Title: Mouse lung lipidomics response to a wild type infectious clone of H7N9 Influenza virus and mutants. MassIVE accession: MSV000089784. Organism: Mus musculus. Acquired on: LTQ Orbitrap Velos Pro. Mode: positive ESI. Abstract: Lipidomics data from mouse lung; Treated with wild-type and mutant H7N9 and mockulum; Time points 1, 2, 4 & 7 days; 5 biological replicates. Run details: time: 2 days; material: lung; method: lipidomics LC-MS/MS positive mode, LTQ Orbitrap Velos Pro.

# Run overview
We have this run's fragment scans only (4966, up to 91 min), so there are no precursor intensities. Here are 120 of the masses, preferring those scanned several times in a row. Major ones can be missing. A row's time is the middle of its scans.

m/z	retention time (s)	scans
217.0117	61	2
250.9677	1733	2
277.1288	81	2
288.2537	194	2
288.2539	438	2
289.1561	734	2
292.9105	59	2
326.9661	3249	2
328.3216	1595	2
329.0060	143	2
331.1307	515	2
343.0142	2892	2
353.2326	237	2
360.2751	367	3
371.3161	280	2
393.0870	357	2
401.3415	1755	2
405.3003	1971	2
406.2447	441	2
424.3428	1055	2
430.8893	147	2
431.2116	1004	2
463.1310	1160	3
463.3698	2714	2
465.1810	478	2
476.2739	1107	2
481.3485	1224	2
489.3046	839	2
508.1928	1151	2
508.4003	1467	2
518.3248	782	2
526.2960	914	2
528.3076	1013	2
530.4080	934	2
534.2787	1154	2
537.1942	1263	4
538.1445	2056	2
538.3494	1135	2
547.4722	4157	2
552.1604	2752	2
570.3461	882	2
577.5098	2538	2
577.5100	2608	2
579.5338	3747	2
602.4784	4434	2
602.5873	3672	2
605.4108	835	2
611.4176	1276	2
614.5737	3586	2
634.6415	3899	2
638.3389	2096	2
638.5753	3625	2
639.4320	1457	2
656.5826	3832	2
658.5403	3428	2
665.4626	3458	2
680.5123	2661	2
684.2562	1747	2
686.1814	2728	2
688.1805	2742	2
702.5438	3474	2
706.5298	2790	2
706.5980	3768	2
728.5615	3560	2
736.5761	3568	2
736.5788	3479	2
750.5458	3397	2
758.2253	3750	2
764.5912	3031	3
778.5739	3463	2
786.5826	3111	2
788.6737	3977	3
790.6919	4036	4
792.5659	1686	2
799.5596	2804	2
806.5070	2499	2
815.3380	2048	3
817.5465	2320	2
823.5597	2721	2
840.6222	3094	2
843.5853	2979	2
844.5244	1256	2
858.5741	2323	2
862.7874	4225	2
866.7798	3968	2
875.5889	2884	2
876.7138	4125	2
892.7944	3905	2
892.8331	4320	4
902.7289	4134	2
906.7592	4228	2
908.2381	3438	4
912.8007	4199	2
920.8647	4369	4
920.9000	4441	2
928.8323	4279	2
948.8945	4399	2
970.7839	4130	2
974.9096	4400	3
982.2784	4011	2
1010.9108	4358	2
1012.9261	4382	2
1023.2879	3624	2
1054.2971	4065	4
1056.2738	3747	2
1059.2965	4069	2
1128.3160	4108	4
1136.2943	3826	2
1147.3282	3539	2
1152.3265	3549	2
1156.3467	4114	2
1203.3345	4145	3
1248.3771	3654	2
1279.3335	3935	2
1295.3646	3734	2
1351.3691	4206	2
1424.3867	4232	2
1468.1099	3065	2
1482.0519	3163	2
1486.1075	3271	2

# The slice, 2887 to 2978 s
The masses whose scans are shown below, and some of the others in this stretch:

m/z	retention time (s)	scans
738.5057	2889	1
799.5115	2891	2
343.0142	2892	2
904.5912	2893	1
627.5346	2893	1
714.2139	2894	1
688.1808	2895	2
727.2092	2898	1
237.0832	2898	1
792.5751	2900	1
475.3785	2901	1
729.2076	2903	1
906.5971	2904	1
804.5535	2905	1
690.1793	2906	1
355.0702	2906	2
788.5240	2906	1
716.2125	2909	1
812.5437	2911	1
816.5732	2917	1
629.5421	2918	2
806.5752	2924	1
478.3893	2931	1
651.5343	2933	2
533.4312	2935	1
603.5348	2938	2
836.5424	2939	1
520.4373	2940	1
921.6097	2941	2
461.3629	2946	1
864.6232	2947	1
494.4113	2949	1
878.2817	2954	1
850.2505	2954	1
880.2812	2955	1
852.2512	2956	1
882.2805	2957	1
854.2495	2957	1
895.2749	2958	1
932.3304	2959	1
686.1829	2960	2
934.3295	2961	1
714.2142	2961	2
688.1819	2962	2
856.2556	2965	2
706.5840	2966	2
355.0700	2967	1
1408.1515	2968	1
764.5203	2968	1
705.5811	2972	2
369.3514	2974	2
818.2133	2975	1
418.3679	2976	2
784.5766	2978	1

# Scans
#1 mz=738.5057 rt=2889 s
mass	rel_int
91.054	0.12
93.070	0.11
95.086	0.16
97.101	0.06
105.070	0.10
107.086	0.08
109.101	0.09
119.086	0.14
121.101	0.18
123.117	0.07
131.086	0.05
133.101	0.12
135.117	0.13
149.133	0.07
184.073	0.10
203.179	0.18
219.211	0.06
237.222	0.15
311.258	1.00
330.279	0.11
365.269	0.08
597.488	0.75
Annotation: Composition C41H73NO8P+; not identified further. Estimated probability 1.00. Class: Glycerophospholipids.
Fragment ions:
  597.488 C39H65O4+
  365.269 C22H37O4+
  330.279 C22H36NO+
  311.258 C19H35O3+
  237.222 C16H29O+
  219.211 C16H27+
  203.179 C15H23+
  184.073 C5H15NO4P+
  149.133 C11H17+
  135.117 C10H15+
  133.101 C10H13+
  131.086 C10H11+
  123.117 C9H15+
  121.101 C9H13+
  119.086 C9H11+
  109.101 C8H13+
  107.086 C8H11+
  105.070 C8H9+
  97.101 C7H13+
  95.086 C7H11+
  93.070 C7H9+
  91.054 C7H7+

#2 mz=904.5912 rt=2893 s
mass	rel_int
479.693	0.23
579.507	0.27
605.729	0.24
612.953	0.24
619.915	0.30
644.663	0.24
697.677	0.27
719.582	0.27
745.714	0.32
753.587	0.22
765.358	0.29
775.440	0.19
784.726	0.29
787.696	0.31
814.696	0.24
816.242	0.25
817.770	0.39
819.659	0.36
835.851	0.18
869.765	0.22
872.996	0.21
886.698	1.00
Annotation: Best ion formula, uncertain: C47H87NO13P+. Some main peaks are unassigned, so the spectrum may be mixed.

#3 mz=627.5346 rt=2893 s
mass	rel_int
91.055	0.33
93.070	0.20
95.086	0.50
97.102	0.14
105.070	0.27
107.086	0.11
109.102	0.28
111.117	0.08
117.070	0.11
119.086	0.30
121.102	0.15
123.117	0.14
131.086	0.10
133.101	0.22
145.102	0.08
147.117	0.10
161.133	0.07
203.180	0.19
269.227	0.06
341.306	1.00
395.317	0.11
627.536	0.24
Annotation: Ion C41H71O4+, likely [M+H-H2O]+ of C41H72O5; structure open. Estimated probability 0.95. Class: Glycerolipids.
Fragment ions:
  627.536 precursor
  395.317 C24H43O4+
  341.306 C21H41O3+
  269.227 C20H29+
  203.180 C15H23+
  161.133 C12H17+
  147.117 C11H15+
  145.102 C11H13+
  133.101 C10H13+
  131.086 C10H11+
  123.117 C9H15+
  121.102 C9H13+
  119.086 C9H11+
  117.070 C9H9+
  111.117 C8H15+
  109.102 C8H13+
  107.086 C8H11+
  105.070 C8H9+
  97.102 C7H13+
  95.086 C7H11+
  93.070 C7H9+
  91.055 C7H7+

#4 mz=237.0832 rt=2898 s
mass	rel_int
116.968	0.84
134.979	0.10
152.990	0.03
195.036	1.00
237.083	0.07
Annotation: Likely inorganic or metal-containing ion. Estimated probability 0.93.

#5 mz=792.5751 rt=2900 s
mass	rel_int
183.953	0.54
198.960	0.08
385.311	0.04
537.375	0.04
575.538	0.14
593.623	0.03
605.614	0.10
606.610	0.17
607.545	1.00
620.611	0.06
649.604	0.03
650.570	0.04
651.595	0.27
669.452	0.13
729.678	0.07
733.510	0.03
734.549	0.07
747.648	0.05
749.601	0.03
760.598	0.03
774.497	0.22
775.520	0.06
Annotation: Tentatively the lipid PS 36:0 (C42H82NO10P, [M+H]+). Estimated probability 0.58.
Fragment ions:
  651.595 C41H79O5+
  607.545 C35H76O5P+
  575.538 C38H71O3+

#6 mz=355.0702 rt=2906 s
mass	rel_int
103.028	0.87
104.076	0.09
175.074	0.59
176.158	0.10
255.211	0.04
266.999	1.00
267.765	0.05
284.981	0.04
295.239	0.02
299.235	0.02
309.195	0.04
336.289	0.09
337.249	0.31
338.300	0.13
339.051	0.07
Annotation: Likely siloxane background ion. This scan alone may not settle the call. Estimated probability 0.93.

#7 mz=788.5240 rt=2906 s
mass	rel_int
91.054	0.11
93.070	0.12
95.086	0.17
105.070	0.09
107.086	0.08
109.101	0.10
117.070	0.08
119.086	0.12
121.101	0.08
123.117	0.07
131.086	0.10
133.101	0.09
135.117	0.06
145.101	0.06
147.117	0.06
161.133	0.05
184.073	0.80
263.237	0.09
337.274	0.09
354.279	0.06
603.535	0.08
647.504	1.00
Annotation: Best ion formula, uncertain: C45H75NO8P+. This scan alone may not settle the call. Estimated probability 0.72.
Fragment ions:
  647.504 C43H67O4+
  603.535 C39H71O4+
  354.279 C24H36NO+
  337.274 C21H37O3+
  263.237 C18H31O+
  184.073 C5H15NO4P+
  161.133 C12H17+
  147.117 C11H15+
  145.101 C11H13+
  135.117 C10H15+
  133.101 C10H13+
  131.086 C10H11+
  123.117 C9H15+
  121.101 C9H13+
  119.086 C9H11+
  117.070 C9H9+
  109.101 C8H13+
  107.086 C8H11+
  105.070 C8H9+
  95.086 C7H11+
  93.070 C7H9+
  91.054 C7H7+

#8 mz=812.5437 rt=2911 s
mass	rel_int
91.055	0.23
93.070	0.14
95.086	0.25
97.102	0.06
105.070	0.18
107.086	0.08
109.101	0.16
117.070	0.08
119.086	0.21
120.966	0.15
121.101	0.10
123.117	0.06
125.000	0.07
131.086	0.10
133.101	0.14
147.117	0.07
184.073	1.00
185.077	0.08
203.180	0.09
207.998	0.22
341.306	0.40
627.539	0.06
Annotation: Ion C44H79NO10P+, likely [M+H]+ of C44H78NO10P; structure open. Estimated probability 0.99.
Fragment ions:
  627.539 C41H71O4+
  341.306 C21H41O3+
  203.180 C15H23+
  184.073 C5H15NO4P+
  147.117 C11H15+
  133.101 C10H13+
  131.086 C10H11+
  125.000 C2H6O4P+
  123.117 C9H15+
  121.101 C9H13+
  119.086 C9H11+
  117.070 C9H9+
  109.101 C8H13+
  107.086 C8H11+
  105.070 C8H9+
  97.102 C7H13+
  95.086 C7H11+
  93.070 C7H9+
  91.055 C7H7+

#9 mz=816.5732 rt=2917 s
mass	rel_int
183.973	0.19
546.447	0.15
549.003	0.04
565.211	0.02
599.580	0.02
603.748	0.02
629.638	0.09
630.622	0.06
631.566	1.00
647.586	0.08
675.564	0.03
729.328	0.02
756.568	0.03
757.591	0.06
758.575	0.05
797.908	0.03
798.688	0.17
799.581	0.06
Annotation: Fragments are those of a phosphatidylserine. Mass fits PS 38:2, C44H82NO10P, as [M+H]+.
Fragment ions:
  631.566 C41H75O4+
  630.622 C42H80NO2+

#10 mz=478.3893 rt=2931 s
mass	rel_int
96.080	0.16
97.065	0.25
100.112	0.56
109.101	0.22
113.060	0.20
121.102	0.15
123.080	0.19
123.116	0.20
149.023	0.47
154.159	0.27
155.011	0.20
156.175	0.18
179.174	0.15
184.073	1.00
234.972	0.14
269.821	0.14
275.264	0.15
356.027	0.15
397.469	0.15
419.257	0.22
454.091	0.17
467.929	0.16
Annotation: Low-mass fragments fit 156.175 C10H22N+, 154.159 C10H20N+, 123.116 C9H15+, 121.102 C9H13+, 109.101 C8H13+, 100.112 C6H14N+, 97.065 C6H9O+, 96.080 C6H10N+. No confident formula. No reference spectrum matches.

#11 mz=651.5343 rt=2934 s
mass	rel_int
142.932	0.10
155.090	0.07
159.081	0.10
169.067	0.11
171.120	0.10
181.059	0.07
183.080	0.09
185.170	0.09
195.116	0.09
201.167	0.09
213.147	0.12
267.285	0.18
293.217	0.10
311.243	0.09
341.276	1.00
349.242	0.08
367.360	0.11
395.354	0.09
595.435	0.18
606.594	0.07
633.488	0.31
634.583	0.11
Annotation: Composition C43H71O4+; not identified further. This scan alone may not settle the call. Some main peaks are unassigned, so the spectrum may be mixed.

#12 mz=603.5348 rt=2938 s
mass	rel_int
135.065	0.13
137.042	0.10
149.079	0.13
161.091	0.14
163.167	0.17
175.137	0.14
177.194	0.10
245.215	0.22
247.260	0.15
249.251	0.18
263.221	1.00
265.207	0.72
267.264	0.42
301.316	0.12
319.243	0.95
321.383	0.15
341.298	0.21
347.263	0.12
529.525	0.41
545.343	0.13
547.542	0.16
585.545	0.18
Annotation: Best ion formula, uncertain: C39H71O4+.

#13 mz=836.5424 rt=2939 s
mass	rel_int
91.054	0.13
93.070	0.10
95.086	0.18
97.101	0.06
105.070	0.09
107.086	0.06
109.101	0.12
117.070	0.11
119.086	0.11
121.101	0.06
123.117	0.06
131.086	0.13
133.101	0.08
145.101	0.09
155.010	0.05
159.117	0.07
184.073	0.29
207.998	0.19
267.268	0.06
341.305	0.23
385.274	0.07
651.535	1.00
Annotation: Ion C46H79NO10P+, likely [M+H]+ of C46H78NO10P; structure open. Estimated probability 0.99.
Fragment ions:
  341.305 C21H41O3+
  267.268 C18H35O+
  184.073 C5H15NO4P+
  159.117 C12H15+
  155.010 C3H8O5P+
  145.101 C11H13+
  133.101 C10H13+
  131.086 C10H11+
  123.117 C9H15+
  121.101 C9H13+
  119.086 C9H11+
  117.070 C9H9+
  109.101 C8H13+
  107.086 C8H11+
  105.070 C8H9+
  97.101 C7H13+
  95.086 C7H11+
  93.070 C7H9+
  91.054 C7H7+

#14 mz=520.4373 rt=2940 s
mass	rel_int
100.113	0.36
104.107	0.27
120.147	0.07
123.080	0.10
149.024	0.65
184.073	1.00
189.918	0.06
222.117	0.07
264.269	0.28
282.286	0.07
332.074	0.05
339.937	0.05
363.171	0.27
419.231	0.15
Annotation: Low-mass fragments fit 104.107 C5H14NO+, 100.113 C6H14N+. Often a marker: 104.107 (choline); isomers are possible. No confident formula. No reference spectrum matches.

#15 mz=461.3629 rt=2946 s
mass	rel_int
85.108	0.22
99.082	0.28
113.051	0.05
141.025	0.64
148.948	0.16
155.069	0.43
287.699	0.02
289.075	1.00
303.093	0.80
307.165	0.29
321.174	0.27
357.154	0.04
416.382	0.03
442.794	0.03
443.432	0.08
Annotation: Best ion formula, uncertain: C29H49O4+. This scan alone may not settle the call. Some main peaks are unassigned, so the spectrum may be mixed.

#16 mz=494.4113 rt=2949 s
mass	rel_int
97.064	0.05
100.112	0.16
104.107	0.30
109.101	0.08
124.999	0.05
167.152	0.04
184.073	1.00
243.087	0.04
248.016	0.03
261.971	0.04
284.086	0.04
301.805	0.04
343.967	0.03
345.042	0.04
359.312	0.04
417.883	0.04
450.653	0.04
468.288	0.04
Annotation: Low-mass fragments fit 109.101 C8H13+, 104.107 C5H14NO+, 100.112 C6H14N+. Often a marker: 104.107 (choline); isomers are possible. No confident formula. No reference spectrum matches.

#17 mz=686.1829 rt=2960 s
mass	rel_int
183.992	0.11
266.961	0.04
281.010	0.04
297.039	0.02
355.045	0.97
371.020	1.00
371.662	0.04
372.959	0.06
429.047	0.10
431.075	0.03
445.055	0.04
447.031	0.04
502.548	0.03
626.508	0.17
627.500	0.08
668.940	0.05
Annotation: Likely siloxane background ion. This scan alone may not settle the call. Estimated probability 0.93.

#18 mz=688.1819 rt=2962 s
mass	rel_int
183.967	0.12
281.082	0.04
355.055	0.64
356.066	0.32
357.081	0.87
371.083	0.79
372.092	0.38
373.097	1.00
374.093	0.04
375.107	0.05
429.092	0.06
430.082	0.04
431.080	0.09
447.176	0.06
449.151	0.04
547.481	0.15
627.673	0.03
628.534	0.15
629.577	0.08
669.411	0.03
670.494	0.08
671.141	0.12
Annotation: Likely siloxane background ion. This scan alone may not settle the call. Estimated probability 0.93.

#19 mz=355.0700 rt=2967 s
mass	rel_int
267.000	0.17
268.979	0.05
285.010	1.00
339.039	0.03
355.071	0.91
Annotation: Likely siloxane background ion. Estimated probability 0.95.

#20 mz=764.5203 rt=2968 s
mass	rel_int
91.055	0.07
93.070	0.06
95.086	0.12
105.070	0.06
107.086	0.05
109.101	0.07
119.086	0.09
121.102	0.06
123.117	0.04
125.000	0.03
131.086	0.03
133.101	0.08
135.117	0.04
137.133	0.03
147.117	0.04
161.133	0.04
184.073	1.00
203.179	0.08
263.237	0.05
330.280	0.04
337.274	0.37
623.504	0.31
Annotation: Composition C43H75NO8P+; not identified further. Estimated probability 1.00. Class: Glycerophospholipids.
Fragment ions:
  623.504 C41H67O4+
  337.274 C21H37O3+
  263.237 C18H31O+
  203.179 C15H23+
  184.073 C5H15NO4P+
  147.117 C11H15+
  133.101 C10H13+
  123.117 C9H15+
  121.102 C9H13+
  119.086 C9H11+
  109.101 C8H13+
  107.086 C8H11+
  105.070 C8H9+
  95.086 C7H11+
  93.070 C7H9+
  91.055 C7H7+

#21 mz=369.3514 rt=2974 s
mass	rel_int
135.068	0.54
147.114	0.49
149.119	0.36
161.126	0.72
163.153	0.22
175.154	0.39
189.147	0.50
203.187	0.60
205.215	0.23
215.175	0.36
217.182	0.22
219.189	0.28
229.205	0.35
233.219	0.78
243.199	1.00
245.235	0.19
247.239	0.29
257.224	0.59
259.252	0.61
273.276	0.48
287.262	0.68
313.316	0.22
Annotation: Composition C27H45+; not identified further. This scan alone may not settle the call. Some main peaks are unassigned, so the spectrum may be mixed.

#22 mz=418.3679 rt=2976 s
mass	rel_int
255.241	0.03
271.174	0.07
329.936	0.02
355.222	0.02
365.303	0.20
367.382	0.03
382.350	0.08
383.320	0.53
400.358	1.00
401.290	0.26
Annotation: Composition C27H48NO2+; not identified further. Estimated probability 0.98. Class: Steroids and steroid derivatives. This scan alone may not settle the call.
Fragment ions:
  400.358 C27H46NO+

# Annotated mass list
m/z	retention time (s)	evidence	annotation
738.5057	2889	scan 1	C41H73NO8P+
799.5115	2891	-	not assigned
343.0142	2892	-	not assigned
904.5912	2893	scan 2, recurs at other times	tentatively C47H87NO13P+ (the spectrum may be mixed) (perhaps background, or a peak's tail)
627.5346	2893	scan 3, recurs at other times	probably C41H72O5 [M+H-H2O]+ (perhaps background, or a peak's tail)
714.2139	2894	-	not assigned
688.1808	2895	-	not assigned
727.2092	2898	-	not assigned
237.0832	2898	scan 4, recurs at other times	probably an inorganic or metal-containing ion (perhaps background, or a peak's tail)
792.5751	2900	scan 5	tentatively PS 36:0, C42H82NO10P [M+H]+
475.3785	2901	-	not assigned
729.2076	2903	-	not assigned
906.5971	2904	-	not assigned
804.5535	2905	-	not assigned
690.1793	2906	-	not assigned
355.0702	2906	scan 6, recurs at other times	probably a siloxane background ion (perhaps background, or a peak's tail)
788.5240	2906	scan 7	tentatively C45H75NO8P+
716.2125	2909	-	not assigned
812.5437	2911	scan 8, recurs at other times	probably C44H78NO10P [M+H]+ (perhaps background, or a peak's tail)
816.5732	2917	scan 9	PS 38:2, C44H82NO10P [M+H]+
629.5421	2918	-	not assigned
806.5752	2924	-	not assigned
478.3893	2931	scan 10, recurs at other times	not assigned (perhaps background, or a peak's tail)
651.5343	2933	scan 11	probably C43H71O4+ (the spectrum may be mixed)
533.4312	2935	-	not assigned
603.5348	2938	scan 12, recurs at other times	tentatively C39H71O4+ (perhaps background, or a peak's tail)
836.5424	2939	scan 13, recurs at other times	probably C46H78NO10P [M+H]+ (perhaps background, or a peak's tail)
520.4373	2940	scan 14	not assigned
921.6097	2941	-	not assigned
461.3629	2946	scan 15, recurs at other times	tentatively C29H49O4+ (the spectrum may be mixed) (perhaps background, or a peak's tail)
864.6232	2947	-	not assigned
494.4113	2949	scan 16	not assigned
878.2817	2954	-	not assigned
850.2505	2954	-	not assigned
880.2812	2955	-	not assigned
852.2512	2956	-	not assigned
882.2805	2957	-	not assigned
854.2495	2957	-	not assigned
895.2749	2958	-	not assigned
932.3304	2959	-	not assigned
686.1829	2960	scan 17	probably a siloxane background ion
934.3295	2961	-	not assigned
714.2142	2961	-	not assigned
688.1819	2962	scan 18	probably a siloxane background ion
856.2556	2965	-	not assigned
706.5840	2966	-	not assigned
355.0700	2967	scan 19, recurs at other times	probably a siloxane background ion (perhaps background, or a peak's tail)
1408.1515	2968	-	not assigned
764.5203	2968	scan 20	C43H75NO8P+
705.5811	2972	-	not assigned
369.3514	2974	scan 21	probably C27H45+ (the spectrum may be mixed)
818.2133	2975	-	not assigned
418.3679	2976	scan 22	probably C27H48NO2+
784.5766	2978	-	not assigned